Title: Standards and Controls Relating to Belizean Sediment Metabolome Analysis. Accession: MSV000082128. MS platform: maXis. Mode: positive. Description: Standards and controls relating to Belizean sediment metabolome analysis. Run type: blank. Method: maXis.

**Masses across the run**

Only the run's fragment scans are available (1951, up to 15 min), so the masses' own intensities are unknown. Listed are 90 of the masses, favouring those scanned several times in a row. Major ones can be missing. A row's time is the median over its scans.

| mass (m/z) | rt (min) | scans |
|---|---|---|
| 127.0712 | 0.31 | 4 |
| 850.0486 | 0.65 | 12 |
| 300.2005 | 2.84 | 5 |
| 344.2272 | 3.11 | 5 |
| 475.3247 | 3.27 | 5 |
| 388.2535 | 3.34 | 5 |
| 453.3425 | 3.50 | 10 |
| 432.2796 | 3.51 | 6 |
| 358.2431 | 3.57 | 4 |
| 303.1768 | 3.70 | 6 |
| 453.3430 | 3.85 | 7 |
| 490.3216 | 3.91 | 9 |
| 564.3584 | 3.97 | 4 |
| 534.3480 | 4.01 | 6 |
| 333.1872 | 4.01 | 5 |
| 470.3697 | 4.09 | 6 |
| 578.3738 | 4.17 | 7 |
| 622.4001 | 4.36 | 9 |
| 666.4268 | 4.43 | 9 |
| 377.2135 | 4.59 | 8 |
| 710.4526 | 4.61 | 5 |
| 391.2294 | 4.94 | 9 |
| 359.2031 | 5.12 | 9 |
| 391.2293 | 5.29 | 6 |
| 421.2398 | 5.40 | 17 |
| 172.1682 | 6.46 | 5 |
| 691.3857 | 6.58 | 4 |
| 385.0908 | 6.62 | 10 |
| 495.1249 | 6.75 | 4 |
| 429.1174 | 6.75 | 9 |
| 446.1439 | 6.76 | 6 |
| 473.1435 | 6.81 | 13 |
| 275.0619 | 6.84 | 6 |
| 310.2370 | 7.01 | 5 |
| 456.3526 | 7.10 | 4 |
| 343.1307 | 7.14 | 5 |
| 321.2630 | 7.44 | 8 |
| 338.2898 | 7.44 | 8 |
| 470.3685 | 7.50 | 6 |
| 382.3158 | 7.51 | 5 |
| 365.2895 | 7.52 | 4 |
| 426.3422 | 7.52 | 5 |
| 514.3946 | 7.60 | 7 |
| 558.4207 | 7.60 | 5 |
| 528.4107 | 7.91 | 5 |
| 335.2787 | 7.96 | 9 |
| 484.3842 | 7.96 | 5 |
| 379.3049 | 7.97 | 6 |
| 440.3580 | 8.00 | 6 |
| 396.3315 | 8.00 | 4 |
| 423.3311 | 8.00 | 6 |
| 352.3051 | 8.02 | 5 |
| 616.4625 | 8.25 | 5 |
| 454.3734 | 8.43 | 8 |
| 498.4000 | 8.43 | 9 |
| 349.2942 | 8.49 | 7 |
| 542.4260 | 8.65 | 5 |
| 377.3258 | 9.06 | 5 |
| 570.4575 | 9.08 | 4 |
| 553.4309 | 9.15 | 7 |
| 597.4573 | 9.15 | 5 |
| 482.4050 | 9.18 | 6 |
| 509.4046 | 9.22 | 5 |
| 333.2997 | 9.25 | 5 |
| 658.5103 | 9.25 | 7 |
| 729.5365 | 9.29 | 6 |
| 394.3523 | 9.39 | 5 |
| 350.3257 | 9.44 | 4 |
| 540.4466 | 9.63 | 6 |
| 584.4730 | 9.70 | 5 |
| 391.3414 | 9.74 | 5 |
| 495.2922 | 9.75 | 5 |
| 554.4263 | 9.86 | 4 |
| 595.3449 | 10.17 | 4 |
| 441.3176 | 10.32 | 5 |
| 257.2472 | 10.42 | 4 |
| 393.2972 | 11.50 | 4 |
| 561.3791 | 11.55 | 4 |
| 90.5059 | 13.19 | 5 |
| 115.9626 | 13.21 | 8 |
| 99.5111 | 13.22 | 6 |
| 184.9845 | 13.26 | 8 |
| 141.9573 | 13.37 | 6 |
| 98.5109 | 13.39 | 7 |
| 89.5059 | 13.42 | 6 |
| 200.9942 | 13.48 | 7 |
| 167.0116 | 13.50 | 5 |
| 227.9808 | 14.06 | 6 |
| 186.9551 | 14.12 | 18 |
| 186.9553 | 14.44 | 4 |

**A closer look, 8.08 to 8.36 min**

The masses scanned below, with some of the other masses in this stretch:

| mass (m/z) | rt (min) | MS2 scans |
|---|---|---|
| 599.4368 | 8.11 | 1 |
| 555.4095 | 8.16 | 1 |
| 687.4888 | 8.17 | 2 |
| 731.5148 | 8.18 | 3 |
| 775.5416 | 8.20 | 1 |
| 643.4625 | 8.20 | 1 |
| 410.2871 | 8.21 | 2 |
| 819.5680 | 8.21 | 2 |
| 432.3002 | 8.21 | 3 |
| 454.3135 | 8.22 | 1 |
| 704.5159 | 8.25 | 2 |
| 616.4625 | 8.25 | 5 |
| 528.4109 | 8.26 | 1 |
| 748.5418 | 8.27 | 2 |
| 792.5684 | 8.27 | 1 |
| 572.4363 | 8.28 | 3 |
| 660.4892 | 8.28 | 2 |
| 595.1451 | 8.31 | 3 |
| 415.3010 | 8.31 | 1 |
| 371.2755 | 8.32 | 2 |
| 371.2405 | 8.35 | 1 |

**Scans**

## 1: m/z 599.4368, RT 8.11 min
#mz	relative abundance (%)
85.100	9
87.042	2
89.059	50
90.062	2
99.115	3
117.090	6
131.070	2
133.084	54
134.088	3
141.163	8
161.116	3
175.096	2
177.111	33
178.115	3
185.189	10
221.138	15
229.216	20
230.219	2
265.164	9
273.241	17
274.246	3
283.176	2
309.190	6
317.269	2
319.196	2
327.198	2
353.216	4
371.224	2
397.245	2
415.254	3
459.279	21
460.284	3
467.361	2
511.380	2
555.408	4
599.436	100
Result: Tentative formulas, best first: C31H59N4O7+ 0.08. Low-mass fragments fit 141.163 C10H21+, 89.059 C4H9O2+, 85.100 C6H13+. Possible markers: 89.059 (polyethylene glycol unit).

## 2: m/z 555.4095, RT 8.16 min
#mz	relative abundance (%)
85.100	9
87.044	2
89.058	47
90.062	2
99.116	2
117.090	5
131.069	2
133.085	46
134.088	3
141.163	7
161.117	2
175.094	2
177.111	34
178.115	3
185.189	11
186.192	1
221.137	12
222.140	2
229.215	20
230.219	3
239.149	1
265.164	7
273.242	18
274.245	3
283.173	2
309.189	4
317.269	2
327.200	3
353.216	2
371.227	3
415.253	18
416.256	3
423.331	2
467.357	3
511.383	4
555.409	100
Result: Ion C28H59O10+, likely [M+H]+ of C28H58O10; structure open. Class: Organooxygen compounds.
Annotated peaks: 85.100 = C6H13+ | 87.044 = C4H7O2+ | 89.058 = C4H9O2+ | 99.116 = C7H15+ | 117.090 = C6H13O2+ | 133.085 = C6H13O3+ | 141.163 = C10H21+ | 161.117 = C8H17O3+ | 175.094 = C8H15O4+ | 185.189 = C12H25O+ | 221.137 = C10H21O5+ | 229.215 = C14H29O2+ | 273.242 = C16H33O3+ | 283.173 = C12H27O7+ | 309.189 = C14H29O7+ | 327.200 = C14H31O8+ | 555.409 = C28H59O10+ (precursor)
Structure candidates for C28H58O10 [M+H]+, most likely first: CCCCCCCCCCOCCOCCOCCOCCOCCOCCOCCOCCOCCO (0.27) | other (0.73)

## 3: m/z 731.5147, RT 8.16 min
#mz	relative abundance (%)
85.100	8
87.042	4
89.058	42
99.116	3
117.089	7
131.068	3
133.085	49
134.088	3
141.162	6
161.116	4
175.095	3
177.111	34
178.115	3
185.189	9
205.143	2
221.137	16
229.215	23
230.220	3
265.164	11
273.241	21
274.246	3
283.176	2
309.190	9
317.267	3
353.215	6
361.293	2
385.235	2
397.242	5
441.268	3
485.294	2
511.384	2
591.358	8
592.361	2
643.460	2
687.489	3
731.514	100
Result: Low-mass fragments fit 161.116 C8H17O3+, 141.162 C10H21+, 99.116 C7H15+, 85.100 C6H13+.

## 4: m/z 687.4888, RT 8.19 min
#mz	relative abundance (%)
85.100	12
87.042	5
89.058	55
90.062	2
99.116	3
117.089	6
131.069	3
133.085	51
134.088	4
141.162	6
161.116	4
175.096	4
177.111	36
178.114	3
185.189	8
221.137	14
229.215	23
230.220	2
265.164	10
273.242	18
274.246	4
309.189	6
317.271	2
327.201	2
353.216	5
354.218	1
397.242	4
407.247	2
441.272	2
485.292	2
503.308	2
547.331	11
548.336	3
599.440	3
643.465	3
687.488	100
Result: Best ion formula, uncertain: C34H71O13+.
Annotated peaks: 85.100 = C6H13+ | 89.058 = C4H9O2+ | 99.116 = C7H15+ | 117.089 = C6H13O2+ | 131.069 = C6H11O3+ | 133.085 = C6H13O3+ | 141.162 = C10H21+ | 161.116 = C8H17O3+ | 175.096 = C8H15O4+ | 185.189 = C12H25O+ | 221.137 = C10H21O5+ | 229.215 = C14H29O2+ | 265.164 = C12H25O6+ | 273.242 = C16H33O3+ | 309.189 = C14H29O7+ | 397.242 = C18H37O9+ | 687.488 = C34H71O13+ (precursor)
Structure candidates for C34H70O13 [M+H]+, most likely first: CCCCCCCCCCOCCOCCOCCOCCOCCOCCOCCOCCOCCOCCOCCOCCO (0.43) | other (0.57)

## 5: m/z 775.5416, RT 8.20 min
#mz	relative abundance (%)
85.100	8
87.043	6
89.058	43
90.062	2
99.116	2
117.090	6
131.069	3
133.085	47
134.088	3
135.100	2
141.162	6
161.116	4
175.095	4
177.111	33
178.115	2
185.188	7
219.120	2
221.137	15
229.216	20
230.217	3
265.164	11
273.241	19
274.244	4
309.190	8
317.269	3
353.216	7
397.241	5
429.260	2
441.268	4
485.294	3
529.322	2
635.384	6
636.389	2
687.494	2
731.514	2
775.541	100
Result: Low-mass fragments fit 141.162 C10H21+, 87.043 C4H7O2+, 85.100 C6H13+.

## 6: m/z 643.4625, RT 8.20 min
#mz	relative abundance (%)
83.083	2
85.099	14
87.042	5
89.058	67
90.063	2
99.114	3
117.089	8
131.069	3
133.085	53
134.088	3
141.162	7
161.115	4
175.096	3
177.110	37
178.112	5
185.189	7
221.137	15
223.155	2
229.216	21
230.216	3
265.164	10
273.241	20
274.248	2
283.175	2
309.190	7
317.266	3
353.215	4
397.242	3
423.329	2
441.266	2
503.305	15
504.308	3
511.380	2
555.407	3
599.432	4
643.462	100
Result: Ion C32H67O12+, likely [M+H]+ of C32H66O12; structure open. Class: Organooxygen compounds.
Annotated peaks: 89.058 = C4H9O2+ | 131.069 = C6H11O3+ | 133.085 = C6H13O3+ | 141.162 = C10H21+ | 185.189 = C12H25O+ | 221.137 = C10H21O5+ | 229.216 = C14H29O2+ | 273.241 = C16H33O3+ | 317.266 = C18H37O4+ | 353.215 = C16H33O8+ | 555.407 = C28H59O10+ | 599.432 = C30H63O11+ | 643.462 = C32H67O12+ (precursor)
Structure candidates for C32H66O12 [M+H]+, most likely first: CCCCCCCCCCOCCOCCOCCOCCOCCOCCOCCOCCOCCOCCOCCO (0.44) | CC(C)CCCCCCCOCCOCCOCCOCCOCCOCCOCCOCCOCCOCCOCCO (0.04) | other (0.52)

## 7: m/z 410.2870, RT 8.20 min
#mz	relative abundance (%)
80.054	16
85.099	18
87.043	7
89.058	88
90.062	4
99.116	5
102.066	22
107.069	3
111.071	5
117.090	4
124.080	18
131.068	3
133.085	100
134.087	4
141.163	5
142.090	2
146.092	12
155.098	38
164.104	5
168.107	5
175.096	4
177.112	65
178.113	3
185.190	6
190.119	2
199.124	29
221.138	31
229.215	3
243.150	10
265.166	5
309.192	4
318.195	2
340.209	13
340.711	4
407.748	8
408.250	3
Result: Low-mass fragments fit 141.163 C10H21+, 133.085 C6H13O3+, 99.116 C7H15+, 87.043 C4H7O2+. Possible markers: 133.085 (polyethylene glycol unit).

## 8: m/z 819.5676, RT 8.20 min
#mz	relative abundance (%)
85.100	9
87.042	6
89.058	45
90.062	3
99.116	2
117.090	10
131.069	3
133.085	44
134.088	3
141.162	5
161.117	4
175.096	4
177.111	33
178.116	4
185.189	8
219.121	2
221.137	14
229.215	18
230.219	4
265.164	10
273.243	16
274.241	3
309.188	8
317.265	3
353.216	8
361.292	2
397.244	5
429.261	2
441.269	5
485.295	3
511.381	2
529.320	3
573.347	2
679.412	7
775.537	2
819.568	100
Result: Low-mass fragments fit 141.162 C10H21+, 117.090 C6H13O2+, 85.100 C6H13+.

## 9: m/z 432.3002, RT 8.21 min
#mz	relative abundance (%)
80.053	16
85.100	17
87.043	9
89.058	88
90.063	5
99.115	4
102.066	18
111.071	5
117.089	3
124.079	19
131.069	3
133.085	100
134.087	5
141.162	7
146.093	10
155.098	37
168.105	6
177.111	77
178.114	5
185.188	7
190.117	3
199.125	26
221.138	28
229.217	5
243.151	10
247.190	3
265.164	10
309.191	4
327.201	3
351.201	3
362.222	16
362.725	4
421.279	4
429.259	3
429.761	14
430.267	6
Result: Low-mass fragments fit 133.085 C6H13O3+, 87.043 C4H7O2+, 85.100 C6H13+. Possible markers: 133.085 (polyethylene glycol unit).

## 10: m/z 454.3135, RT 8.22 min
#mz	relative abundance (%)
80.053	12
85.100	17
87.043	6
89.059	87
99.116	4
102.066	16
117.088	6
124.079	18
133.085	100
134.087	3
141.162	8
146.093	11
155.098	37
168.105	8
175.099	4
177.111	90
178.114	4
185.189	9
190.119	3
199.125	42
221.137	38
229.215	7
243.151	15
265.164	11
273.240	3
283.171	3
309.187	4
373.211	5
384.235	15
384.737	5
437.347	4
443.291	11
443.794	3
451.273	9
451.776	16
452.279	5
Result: Tentative formulas, best first: C25H44NO6+ 0.10. Low-mass fragments fit 141.162 C10H21+, 133.085 C6H13O3+, 89.059 C4H9O2+, 87.043 C4H7O2+. Possible markers: 133.085 (polyethylene glycol unit), 89.059 (polyethylene glycol unit).

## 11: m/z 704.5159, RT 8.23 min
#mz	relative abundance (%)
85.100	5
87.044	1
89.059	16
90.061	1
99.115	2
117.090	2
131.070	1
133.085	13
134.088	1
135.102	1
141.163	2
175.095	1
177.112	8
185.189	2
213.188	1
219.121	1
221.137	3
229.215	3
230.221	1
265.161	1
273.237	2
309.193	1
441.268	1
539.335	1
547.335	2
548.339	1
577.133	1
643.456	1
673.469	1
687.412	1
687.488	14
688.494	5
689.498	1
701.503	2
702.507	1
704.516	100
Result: Low-mass fragments fit 141.163 C10H21+, 133.085 C6H13O3+, 89.059 C4H9O2+, 85.100 C6H13+. Possible markers: 133.085 (polyethylene glycol unit), 89.059 (polyethylene glycol unit).

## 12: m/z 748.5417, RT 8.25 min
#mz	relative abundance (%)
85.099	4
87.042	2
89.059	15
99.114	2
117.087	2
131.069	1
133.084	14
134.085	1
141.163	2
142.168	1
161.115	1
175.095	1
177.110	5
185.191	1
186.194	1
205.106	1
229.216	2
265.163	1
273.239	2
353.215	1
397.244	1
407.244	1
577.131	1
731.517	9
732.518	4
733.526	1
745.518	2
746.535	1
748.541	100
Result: Low-mass fragments fit 141.163 C10H21+, 131.069 C6H11O3+, 89.059 C4H9O2+. Possible markers: 89.059 (polyethylene glycol unit).

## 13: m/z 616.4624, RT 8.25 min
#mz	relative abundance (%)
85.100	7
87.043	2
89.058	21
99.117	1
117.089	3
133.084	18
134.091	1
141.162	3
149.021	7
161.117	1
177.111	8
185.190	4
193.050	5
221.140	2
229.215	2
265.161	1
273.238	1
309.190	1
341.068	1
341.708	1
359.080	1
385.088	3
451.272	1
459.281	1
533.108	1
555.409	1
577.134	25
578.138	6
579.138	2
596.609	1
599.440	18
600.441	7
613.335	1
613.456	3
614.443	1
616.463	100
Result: Low-mass fragments fit 87.043 C4H7O2+, 85.100 C6H13+.

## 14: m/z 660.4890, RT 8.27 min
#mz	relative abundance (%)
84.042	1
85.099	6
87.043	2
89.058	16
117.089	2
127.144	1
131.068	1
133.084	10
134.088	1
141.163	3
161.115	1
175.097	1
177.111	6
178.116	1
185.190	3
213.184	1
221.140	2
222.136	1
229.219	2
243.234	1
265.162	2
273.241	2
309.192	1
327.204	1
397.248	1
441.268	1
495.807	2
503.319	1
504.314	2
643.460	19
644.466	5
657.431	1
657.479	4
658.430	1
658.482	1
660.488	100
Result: Comes out with scan 6, and the two masses fit one molecule, C32H66O12, as [M+H]+ there and [M+NH4]+ here. So this ion is probably C32H70NO12+.

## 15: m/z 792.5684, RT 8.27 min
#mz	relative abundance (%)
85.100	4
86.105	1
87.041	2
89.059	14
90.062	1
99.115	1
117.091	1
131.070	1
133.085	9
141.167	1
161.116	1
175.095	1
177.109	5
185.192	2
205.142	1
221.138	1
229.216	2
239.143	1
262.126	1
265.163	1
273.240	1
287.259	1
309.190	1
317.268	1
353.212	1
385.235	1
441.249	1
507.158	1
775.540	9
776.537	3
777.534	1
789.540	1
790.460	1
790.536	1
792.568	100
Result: Mass differences fit NH3 to 775.540. Low-mass fragments fit 131.070 C6H11O3+, 89.059 C4H9O2+, 85.100 C6H13+. Possible markers: 89.059 (polyethylene glycol unit).

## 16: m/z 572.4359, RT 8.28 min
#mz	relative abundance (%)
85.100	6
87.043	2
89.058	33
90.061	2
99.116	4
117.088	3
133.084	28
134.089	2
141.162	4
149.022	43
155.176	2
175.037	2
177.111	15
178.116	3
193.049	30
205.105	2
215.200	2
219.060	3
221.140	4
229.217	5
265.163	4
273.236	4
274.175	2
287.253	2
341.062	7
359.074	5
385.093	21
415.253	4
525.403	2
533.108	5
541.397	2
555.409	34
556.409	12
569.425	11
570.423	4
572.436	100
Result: Ion C28H62NO10+, likely [M+NH4]+ of C28H58O10; structure open.

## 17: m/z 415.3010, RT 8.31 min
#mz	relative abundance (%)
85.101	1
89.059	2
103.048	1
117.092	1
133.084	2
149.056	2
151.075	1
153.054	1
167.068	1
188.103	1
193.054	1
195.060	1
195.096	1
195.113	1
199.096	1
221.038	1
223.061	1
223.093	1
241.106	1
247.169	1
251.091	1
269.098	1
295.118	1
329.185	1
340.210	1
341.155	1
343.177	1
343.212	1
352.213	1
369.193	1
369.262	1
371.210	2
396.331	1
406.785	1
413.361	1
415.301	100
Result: Best ion formula, uncertain: C21H44NaO6+. Another ion of the same compound would help confirm this.

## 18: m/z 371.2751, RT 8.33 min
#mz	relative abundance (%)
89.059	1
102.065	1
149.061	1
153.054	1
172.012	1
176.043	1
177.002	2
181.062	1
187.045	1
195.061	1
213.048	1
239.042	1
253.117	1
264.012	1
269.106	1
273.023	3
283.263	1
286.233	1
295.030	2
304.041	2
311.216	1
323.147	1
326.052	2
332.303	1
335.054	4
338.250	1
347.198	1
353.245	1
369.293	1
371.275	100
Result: Ion formula C19H40NaO5+; adduct and structure open. Another ion of the same compound would help confirm this.

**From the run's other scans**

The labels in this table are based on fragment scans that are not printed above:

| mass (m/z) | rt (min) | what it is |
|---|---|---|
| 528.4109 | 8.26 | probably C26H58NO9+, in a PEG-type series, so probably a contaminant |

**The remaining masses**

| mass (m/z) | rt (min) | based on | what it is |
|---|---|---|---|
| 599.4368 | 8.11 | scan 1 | no label |
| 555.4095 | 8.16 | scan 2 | probably C28H58O10 [M+H]+ |
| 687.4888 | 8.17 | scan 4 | tentatively C34H71O13+ |
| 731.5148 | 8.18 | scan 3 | no label |
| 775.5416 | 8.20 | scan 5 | no label |
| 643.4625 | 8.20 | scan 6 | probably C32H66O12 [M+H]+ |
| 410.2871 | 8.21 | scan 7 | no label |
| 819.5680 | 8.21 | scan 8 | no label |
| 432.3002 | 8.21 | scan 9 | no label |
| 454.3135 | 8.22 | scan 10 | no label |
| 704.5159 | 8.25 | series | likely a PEG-type polymer or detergent, in a series with steps of C2H4O |
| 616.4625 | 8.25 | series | likely a PEG-type polymer or detergent, in a series with steps of C2H4O |
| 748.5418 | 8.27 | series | likely a PEG-type polymer or detergent, in a series with steps of C2H4O |
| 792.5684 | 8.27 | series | likely a PEG-type polymer or detergent, in a series with steps of C2H4O |
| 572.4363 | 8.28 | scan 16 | probably C28H58O10 [M+NH4]+, in a PEG-type series, so probably a contaminant |
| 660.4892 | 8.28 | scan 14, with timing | probably [M+NH4]+ of the molecule that gives 643.4625 (C32H66O12) |
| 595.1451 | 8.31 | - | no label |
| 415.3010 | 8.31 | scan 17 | tentatively C21H44NaO6+ |
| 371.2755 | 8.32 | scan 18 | probably C19H40NaO5+ |
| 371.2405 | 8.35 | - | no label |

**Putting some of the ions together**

- At 8.20 min, 2 masses probably come from one molecule, C32H66O12: 643.4625 [M+H]+ and 660.4892 [M+NH4]+.